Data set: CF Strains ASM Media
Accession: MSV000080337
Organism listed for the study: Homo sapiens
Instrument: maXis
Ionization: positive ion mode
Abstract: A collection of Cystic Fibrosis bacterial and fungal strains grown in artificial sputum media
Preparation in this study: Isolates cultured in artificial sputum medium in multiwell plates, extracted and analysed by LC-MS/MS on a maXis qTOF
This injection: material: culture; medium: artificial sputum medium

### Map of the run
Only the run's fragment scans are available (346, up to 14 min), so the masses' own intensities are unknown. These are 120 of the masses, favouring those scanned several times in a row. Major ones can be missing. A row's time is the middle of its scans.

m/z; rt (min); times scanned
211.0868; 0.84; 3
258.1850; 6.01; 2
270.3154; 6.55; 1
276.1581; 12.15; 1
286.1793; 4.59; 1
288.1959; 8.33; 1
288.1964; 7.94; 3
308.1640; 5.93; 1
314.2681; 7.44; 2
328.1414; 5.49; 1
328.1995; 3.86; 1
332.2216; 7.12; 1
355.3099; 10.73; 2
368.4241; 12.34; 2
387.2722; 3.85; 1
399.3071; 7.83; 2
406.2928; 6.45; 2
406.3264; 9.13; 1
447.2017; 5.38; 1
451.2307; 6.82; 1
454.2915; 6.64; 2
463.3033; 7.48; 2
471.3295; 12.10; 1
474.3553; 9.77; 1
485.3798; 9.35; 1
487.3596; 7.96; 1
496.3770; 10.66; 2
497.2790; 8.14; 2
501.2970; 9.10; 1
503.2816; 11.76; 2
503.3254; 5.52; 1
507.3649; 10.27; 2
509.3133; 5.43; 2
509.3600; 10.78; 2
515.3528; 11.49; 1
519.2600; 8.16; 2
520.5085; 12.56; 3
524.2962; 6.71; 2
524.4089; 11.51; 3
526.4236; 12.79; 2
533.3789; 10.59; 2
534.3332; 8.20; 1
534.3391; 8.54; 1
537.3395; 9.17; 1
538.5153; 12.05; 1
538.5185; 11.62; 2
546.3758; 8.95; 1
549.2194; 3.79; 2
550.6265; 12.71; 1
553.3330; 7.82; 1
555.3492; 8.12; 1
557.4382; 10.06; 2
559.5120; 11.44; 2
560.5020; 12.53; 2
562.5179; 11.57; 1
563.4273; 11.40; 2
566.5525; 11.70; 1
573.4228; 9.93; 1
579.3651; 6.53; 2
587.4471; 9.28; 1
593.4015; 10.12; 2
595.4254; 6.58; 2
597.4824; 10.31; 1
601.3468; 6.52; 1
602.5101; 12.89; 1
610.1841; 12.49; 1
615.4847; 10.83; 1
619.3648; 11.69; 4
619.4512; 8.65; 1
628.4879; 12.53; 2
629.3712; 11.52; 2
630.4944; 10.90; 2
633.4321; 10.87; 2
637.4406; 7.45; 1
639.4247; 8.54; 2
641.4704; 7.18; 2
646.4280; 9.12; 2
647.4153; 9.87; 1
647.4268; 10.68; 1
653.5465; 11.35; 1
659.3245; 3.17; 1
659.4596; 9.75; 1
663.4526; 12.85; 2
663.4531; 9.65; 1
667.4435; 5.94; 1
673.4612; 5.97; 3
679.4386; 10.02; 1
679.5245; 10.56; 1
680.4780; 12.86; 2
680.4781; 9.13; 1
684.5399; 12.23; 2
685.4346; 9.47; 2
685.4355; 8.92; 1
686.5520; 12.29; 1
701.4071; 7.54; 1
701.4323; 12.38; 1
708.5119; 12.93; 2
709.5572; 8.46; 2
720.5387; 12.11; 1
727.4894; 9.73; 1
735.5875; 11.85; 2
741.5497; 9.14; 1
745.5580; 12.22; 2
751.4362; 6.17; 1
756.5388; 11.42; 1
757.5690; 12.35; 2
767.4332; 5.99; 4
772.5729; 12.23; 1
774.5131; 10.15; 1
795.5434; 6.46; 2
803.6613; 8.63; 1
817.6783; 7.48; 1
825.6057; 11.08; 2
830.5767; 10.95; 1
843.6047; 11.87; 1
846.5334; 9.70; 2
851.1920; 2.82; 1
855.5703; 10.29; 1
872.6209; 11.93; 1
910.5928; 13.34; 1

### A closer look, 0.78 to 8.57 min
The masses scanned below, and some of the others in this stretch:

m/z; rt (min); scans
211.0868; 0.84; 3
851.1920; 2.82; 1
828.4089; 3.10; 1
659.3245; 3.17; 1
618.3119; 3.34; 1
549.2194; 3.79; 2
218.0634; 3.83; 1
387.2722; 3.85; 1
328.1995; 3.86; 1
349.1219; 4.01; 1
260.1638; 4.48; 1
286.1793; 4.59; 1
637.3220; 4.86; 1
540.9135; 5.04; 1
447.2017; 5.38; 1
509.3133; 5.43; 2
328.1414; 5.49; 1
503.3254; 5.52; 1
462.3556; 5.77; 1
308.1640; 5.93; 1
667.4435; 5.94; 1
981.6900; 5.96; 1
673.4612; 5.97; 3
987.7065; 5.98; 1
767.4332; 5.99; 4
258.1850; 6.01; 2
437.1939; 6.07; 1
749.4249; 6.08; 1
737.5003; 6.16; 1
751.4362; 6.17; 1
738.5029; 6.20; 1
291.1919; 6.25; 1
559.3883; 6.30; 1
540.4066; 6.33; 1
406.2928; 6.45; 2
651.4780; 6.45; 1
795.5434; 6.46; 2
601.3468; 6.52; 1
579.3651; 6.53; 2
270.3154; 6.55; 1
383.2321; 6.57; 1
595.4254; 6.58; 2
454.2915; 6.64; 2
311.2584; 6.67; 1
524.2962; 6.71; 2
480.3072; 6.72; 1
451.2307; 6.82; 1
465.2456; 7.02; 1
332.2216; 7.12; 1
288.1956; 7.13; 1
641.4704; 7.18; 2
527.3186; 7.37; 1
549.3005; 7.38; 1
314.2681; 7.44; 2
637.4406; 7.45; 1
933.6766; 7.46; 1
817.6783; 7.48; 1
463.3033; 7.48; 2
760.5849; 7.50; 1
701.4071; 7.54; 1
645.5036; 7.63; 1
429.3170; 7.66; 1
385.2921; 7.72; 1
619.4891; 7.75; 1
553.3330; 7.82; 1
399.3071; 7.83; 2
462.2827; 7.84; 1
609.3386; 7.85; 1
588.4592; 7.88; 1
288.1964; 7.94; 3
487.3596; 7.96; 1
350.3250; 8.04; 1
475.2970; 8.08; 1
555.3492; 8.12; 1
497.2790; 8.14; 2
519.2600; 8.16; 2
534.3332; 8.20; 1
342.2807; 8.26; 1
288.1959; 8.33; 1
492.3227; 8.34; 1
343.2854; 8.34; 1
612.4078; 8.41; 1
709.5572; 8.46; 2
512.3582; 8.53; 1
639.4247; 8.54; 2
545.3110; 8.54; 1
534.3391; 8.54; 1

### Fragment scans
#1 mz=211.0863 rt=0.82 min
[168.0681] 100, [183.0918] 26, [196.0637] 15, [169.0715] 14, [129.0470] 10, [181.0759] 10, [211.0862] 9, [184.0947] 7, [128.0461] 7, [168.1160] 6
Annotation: C13H11N2O+; most likely C13H10N2O as [M+H]+. No structure assigned. This scan alone may not settle the call. (p = 0.80).
Peaks: 211.0862: precursor; 183.0918: C12H11N2+ loss of CO; 181.0759: C12H9N2+ loss of CH2O
Candidates, with the chance of each: 35% Pyocyanin, C[n+]1c2ccccc2nc2c([O-])cccc21 as [M+H]+; 3% C[n+]1c2ccccc2nc2cc(O)ccc21 as [M]+; 62% other

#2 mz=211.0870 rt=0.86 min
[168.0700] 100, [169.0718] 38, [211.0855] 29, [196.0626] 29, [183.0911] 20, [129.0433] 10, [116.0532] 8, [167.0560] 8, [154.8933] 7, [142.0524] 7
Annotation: The ion is C13H11N2O+. This scan alone may not settle the call. Much of the strong signal is not assigned to this ion.

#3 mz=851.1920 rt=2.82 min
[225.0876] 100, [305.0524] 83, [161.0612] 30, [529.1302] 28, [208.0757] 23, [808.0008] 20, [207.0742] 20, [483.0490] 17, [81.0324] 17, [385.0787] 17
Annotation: Tentative composition C30H41N6O19P2+. (p = 0.58).
Candidates for C30H40N6O19P2 [M+H]+, with the chance of each: 37% Cc1cn(C2CC(O)C(COP(=O)(O)OC3CC(n4cc(C)c(=O)[nH]c4=O)OC3COP(=O)(O)OC3CC(n4cc(C)c(=O)[nH]c4=O)OC3CO)O2)c(=O)[nH]c1=O; 12% Cc1cn(C2CC(O)C(COP(=O)(O)OC(C3OC(n4cc(C)c(=O)[nH]c4=O)CC3O)P(=O)(O)OCC3OC(n4cc(C)c(=O)[nH]c4=O)CC3O)O2)c(=O)[nH]c1=O; 5% Cc1cn(C2CC(O)C(COP(=O)(O)OCC3OC(n4cc(C)c(=O)[nH]c4=O)CC3(O)P(=O)(O)OCC3OC(n4cc(C)c(=O)[nH]c4=O)CC3O)O2)c(=O)[nH]c1=O; 46% other

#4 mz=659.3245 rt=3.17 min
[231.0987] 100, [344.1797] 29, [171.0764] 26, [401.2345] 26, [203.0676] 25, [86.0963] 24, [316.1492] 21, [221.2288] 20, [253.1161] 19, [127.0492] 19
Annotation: Small ions: 86.0963 C5H12N+. Commonly read as 86.0963 (leucine or isoleucine immonium), though other structures fit.

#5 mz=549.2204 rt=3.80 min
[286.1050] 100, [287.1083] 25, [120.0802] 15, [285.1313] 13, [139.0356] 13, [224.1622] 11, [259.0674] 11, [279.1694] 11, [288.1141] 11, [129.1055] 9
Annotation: No annotation.

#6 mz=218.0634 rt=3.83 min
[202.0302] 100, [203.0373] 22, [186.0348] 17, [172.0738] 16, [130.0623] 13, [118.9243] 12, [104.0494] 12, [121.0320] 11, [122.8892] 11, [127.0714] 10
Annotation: Tentative composition C12H12NOS+. Much of the strong signal is not assigned to this ion.

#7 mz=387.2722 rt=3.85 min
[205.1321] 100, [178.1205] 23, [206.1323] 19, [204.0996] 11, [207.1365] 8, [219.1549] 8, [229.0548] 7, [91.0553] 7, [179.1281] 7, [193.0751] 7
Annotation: Tentative composition C20H36N4NaO2+. This scan alone may not settle the call. (p = 0.76).
Peaks: 204.0996: C10H15NNaO2+; 178.1205: C9H17NNaO+; 91.0553: C7H7+

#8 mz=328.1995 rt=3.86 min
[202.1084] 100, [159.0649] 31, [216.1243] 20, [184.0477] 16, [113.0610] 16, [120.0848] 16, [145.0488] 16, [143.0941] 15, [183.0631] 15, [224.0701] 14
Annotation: Small ions: 113.0610 C6H9O2+.

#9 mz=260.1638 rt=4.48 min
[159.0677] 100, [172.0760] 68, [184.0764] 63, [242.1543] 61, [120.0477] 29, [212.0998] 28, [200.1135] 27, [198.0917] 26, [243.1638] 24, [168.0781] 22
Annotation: Mass differences fit H2O to 242.1543. Formula candidates: C16H22NO2+, score 0.87. If right, neutral C16H21NO2, [M+H]+. Assuming C16H22NO2+: assigned product ions: 242.1543 C16H20NO+, 198.0917 C13H12NO+, 172.0760 C11H10NO+.

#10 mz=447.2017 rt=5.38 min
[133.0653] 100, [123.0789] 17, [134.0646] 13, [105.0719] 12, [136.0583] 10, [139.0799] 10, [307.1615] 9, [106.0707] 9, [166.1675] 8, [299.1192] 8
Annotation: Tentative composition C24H31O8+. (p = 0.84).
Peaks: 133.0653: C9H9O+

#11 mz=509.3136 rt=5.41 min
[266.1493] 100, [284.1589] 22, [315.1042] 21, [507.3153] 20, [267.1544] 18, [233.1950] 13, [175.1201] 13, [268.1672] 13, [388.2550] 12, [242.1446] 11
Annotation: The ion is C32H42N2NaO2+. This ion alone may not settle the call. Much of the strong signal is not assigned to this ion.

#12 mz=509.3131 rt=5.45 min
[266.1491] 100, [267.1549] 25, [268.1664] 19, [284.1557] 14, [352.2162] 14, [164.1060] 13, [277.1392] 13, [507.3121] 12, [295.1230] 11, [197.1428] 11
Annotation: Tentative composition C32H42N2NaO2+. This ion alone may not settle the call.

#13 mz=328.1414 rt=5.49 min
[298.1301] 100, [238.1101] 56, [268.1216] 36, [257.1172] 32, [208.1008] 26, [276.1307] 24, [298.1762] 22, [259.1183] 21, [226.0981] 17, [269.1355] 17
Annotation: Mass differences fit CH2O to 298.1301, C2H4O2 to 268.1216.

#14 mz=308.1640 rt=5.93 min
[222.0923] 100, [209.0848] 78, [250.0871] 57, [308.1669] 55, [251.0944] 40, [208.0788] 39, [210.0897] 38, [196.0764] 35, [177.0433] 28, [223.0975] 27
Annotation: C20H22NO2+; most likely C20H21NO2 as [M+H]+. No structure assigned. (p = 0.75).
Peaks: 308.1669: precursor; 250.0871: C16H12NO2+ loss of C4H10; 222.0923: C15H12NO+ loss of C5H10O; 196.0764: C13H10NO+
Candidates for C20H21NO2 [M+H]+, with the chance of each: 10% CCCn1c2cc(O)c(CC)cc2c2c3c(ccc21)C(=O)CC3; 4% 2-(4-ethoxyphenyl)-5-propan-2-yl-1H-indole-3-carbaldehyde, CCOc1ccc(-c2[nH]c3ccc(C(C)C)cc3c2C=O)cc1; 3% 2-(2-ethoxy-5-propan-2-ylphenyl)indolizine-3-carbaldehyde, CCOc1ccc(C(C)C)cc1-c1cc2ccccn2c1C=O; 83% other

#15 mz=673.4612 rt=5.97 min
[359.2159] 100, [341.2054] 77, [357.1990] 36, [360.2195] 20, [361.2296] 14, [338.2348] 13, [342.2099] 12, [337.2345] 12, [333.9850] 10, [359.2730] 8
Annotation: Formula candidates: C35H65N2O10+, score 0.09.

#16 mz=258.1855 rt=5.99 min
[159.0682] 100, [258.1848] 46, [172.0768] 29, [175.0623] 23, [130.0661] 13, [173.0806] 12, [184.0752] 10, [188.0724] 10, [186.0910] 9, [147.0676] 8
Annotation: Tentatively 2-n-octyl-4-hydroxyquinoline, CCCCCCCCc1cc(=O)c2ccccc2[nH]1 (C17H23NO, [M+H]+). (p = 0.61). Likely class: Quinolines and derivatives.
Peaks: 186.0910: C12H12NO+ loss of C5H12; 172.0768: C11H10NO+ loss of C6H14; 130.0661: C9H8N+
Candidates for C17H23NO [M+H]+, with the chance of each: 61% 2-n-octyl-4-hydroxyquinoline, CCCCCCCCc1cc(=O)c2ccccc2[nH]1; 5% 2-(6-methylheptyl)-1H-quinolin-4-one, CC(C)CCCCCc1cc(=O)c2ccccc2[nH]1; 4% 2-(4-methylheptyl)-1H-quinolin-4-one, CCCC(C)CCCc1cc(=O)c2ccccc2[nH]1; 30% other

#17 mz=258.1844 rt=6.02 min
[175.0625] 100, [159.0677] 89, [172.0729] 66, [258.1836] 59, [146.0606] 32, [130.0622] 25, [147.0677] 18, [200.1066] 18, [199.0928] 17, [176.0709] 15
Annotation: The ion is C17H24NO+. This scan alone may not settle the call. Much of the strong signal is not assigned to this ion.

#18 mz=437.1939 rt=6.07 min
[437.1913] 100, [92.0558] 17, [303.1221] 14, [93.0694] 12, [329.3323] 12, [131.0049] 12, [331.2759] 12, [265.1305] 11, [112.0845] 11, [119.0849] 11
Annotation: Tentative composition C24H30NaO6+. This scan alone may not settle the call.

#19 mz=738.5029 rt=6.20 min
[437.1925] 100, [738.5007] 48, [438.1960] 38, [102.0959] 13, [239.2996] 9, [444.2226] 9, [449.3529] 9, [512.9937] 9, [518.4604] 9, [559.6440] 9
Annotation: Tentative composition C41H73NO8P+. This scan alone may not settle the call.

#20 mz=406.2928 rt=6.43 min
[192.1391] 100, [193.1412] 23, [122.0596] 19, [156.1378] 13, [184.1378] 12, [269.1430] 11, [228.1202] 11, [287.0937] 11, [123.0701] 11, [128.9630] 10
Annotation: No confident match or formula.

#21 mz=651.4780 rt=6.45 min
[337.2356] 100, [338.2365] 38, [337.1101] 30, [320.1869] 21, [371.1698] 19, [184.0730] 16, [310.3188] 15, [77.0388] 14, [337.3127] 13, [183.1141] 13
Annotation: Small ions: 77.0388 C6H5+.

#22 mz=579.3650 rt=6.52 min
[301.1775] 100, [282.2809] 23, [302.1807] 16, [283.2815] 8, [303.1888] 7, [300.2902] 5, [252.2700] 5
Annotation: The ion is C34H52NaO6+. This scan alone may not settle the call. (p = 0.92)

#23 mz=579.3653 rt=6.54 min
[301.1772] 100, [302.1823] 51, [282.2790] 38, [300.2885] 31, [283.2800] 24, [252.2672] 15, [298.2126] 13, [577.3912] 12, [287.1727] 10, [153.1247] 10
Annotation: The ion is C34H52NaO6+. This scan alone may not settle the call.

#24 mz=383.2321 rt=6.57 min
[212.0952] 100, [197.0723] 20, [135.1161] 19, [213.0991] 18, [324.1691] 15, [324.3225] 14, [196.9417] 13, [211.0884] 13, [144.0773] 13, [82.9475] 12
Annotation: Tentative composition C23H31N2O3+. This scan alone may not settle the call. (p = 0.74).
Peaks: 211.0884: C13H11N2O+; 197.0723: C12H9N2O+; 135.1161: C10H15+
Candidates for C23H30N2O3 [M+H]+, with the chance of each: 24% CCC(C)C(=O)C(CCC(C)=O)C(=N)c1c(O)ccc2cc(N(C)C)ccc12; 76% other

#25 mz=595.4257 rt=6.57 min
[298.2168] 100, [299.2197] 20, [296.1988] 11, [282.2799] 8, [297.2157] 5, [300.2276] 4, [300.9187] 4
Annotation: Tentative composition C40H55N2O2+. (p = 0.60).
Peaks: 298.2168: C20H28NO+; 296.1988: C20H26NO+; 282.2799: C18H36NO+

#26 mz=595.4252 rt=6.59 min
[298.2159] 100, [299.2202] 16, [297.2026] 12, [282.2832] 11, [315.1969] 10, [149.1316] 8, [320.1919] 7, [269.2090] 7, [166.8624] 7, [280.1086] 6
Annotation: Tentative composition C40H55N2O2+. This scan alone may not settle the call. (p = 0.79).
Peaks: 298.2159: C20H28NO+; 149.1316: C11H17+

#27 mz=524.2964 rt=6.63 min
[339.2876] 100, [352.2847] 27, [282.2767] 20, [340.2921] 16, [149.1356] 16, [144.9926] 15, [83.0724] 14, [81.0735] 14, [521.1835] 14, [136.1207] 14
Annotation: Tentative composition C24H47NO9P+.

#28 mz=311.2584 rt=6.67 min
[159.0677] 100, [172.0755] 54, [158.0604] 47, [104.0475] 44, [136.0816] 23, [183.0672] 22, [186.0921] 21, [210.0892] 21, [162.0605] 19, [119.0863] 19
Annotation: Not annotated.

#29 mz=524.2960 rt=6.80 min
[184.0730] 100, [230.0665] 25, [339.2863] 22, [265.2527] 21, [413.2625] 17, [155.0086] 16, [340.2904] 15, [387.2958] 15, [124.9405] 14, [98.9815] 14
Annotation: Tentatively the lipid LPS 18:1 (C24H46NO9P, [M+H]+). This scan alone may not settle the call. (p = 0.66).
Peaks: 265.2527: C18H33O+; 230.0665: C9H12NO6+; 184.0730: C5H15NO4P+

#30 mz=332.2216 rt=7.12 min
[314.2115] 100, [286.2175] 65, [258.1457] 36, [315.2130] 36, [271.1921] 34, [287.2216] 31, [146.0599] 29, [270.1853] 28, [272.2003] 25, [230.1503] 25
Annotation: The ion is C20H30NO3+.

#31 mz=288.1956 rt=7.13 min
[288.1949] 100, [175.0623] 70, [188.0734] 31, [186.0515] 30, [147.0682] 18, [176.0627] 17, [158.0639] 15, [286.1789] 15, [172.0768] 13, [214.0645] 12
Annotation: The ion is C18H26NO2+.

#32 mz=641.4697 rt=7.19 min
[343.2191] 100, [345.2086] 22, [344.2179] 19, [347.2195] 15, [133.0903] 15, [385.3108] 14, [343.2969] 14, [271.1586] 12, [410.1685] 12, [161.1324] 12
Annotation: Small ions: 161.1324 C12H17+.

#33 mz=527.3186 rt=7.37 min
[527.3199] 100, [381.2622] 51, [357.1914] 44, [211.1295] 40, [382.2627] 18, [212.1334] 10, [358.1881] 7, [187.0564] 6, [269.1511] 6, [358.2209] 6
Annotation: [M+Na]+ of C26H48O9; probably Rha-C10-C10, CCCCCCCC(CC(=O)O)OC(=O)CC(CCCCCCC)OC1OC(C)C(O)C(O)C1O or a near isomer. (p = 0.75).
Peaks: 527.3199: precursor; 381.2622: C20H38NaO5+; 211.1295: C10H20NaO3+; 187.0564: C6H12NaO5+
Candidates for C26H48O9 [M+Na]+, with the chance of each: 43% Rha-C10-C10, CCCCCCCC(CC(=O)O)OC(=O)CC(CCCCCCC)OC1OC(C)C(O)C(O)C1O; 8% CC1OC(OCCCCCCCCCC(=O)OCCCCCCCCCC(=O)O)C(O)C(O)C1O; 3% CCCCCCCCC(OC(=O)CC(CCCCCCC)OC1OC(C)C(O)C(O)C1O)C(=O)O; 46% other

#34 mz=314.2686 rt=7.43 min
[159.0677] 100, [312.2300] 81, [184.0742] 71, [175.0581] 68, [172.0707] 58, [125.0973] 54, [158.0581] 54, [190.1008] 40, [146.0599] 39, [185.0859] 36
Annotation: Small ions: 125.0973 C8H13O+.

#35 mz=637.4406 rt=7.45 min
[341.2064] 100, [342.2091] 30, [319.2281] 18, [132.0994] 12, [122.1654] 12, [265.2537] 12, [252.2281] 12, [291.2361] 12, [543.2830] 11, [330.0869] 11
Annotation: Tentative composition C35H61N2O8+. This scan alone may not settle the call. (p = 0.78).
Peaks: 341.2064: C17H29N2O5+; 319.2281: C20H31O3+; 265.2537: C18H33O+

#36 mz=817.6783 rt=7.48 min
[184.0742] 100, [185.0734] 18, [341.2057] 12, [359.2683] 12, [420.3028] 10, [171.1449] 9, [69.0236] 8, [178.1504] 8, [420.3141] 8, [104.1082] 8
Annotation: Tentatively the lipid PC O-38:2 (C46H90NO7P, [M+NH4]+). (p = 0.58).
Peaks: 104.1082: C5H14NO+

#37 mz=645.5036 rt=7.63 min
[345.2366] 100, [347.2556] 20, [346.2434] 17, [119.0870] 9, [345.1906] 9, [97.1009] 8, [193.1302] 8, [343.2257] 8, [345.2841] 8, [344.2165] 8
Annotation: Small ions: 97.1009 C7H13+. Formula candidates: C35H69N2O8+, score 0.19.

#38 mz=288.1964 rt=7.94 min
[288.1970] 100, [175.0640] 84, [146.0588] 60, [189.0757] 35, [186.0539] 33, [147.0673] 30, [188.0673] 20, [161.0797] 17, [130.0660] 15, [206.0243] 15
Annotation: The ion is C18H26NO2+. Much of the strong signal is not assigned to this ion.

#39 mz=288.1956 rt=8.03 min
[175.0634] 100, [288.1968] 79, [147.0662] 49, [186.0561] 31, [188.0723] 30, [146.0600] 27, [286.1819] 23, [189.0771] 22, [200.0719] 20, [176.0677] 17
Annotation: The ion is C18H26NO2+. Much of the strong signal is not assigned to this ion.

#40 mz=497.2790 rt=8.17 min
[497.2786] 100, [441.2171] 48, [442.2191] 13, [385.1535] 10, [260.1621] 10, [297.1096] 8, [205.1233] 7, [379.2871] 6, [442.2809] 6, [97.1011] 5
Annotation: Tentative composition C28H43NaO4P+. This ion alone may not settle the call.

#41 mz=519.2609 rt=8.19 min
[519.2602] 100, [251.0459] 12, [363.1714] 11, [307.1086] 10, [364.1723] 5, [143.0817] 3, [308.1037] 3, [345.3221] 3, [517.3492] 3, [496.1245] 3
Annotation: No annotation.

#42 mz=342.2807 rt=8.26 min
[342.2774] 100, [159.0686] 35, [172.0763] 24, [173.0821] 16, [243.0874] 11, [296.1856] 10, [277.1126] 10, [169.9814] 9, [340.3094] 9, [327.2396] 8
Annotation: Formula candidates: C23H36NO+, score 0.55. If right, neutral C23H35NO, [M+H]+.

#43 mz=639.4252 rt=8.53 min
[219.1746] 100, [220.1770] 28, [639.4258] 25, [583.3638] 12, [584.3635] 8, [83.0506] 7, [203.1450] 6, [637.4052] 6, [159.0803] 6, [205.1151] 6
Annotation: Tentative composition C39H59O7+. (p = 0.58).
Peaks: 639.4258: precursor; 583.3638: C35H51O7+ loss of C4H8; 219.1746: C15H23O+; 159.0803: C11H11O+

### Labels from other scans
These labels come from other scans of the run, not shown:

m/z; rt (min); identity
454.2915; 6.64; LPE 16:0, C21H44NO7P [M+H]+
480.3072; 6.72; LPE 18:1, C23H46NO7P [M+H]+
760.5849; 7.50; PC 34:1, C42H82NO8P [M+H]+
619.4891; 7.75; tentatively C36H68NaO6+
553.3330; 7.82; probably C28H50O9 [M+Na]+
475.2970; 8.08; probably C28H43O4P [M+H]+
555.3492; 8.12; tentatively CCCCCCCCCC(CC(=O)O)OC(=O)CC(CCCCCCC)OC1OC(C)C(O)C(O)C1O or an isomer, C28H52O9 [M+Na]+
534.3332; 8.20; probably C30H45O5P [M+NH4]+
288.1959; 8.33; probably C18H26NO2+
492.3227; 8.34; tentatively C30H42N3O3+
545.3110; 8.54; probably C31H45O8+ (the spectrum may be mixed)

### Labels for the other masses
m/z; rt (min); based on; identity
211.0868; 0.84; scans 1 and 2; probably C13H10N2O [M+H]+
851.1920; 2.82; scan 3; tentatively C30H41N6O19P2+
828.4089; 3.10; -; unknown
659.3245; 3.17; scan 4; unknown
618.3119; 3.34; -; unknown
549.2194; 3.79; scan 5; unknown
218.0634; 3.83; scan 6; tentatively C12H12NOS+ (the spectrum may be mixed)
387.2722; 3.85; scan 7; tentatively C20H36N4NaO2+
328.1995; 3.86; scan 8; unknown
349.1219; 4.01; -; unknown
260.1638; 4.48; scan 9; unknown
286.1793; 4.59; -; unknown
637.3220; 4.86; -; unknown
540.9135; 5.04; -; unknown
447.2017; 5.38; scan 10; tentatively C24H31O8+
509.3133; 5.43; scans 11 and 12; probably C32H42N2NaO2+ (the spectrum may be mixed)
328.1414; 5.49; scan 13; unknown
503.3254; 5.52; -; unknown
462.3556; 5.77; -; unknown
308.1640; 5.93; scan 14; probably C20H21NO2 [M+H]+
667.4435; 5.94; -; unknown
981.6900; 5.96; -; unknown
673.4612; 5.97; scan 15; unknown
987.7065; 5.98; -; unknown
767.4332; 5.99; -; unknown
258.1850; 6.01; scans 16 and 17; tentatively 2-n-octyl-4-hydroxyquinoline, C17H23NO [M+H]+
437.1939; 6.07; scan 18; tentatively C24H30NaO6+
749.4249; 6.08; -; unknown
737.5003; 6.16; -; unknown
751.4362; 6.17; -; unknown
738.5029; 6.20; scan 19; tentatively C41H73NO8P+
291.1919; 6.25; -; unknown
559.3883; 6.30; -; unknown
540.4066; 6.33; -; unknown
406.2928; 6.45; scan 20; unknown
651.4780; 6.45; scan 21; unknown
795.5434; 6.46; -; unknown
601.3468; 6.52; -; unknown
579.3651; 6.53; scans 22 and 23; probably C34H52NaO6+
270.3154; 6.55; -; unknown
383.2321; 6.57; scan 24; tentatively C23H31N2O3+
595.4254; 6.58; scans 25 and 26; tentatively C40H55N2O2+
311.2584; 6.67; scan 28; unknown
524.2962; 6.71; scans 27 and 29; tentatively LPS 18:1, C24H46NO9P [M+H]+
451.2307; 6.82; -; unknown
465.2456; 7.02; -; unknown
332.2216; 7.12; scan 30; probably C20H30NO3+
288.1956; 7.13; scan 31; probably C18H26NO2+
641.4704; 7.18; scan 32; unknown
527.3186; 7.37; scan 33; likely Rha-C10-C10 or an isomer, C26H48O9 [M+Na]+
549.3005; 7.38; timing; probably [M+2Na-H]+ of the molecule that gives 527.3186 (likely Rha-C10-C10 or an isomer)
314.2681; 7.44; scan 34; unknown
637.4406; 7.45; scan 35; tentatively C35H61N2O8+
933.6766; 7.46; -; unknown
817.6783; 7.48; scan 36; tentatively PC O-38:2, C46H90NO7P [M+NH4]+
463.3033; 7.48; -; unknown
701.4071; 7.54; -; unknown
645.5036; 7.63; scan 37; unknown
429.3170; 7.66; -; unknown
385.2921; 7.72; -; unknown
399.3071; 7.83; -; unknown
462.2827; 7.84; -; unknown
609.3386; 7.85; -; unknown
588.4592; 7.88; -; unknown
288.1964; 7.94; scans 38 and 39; probably C18H26NO2+ (the spectrum may be mixed)
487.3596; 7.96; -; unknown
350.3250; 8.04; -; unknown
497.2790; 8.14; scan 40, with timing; probably [M+Na]+ of the molecule that gives 475.2970 (C28H43O4P)
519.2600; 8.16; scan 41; unknown
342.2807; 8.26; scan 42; unknown
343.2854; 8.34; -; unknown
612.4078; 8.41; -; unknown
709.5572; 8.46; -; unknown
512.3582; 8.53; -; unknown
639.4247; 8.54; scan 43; tentatively C39H59O7+
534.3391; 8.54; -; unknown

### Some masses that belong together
- At 7.37 min, 2 masses probably come from one molecule, likely Rha-C10-C10 or an isomer (C26H48O9): 527.3186 [M+Na]+ and 549.3005 [M+2Na-H]+.
- At 8.08 min, 2 masses probably come from one molecule, C28H43O4P: 475.2970 [M+H]+ and 497.2790 [M+Na]+.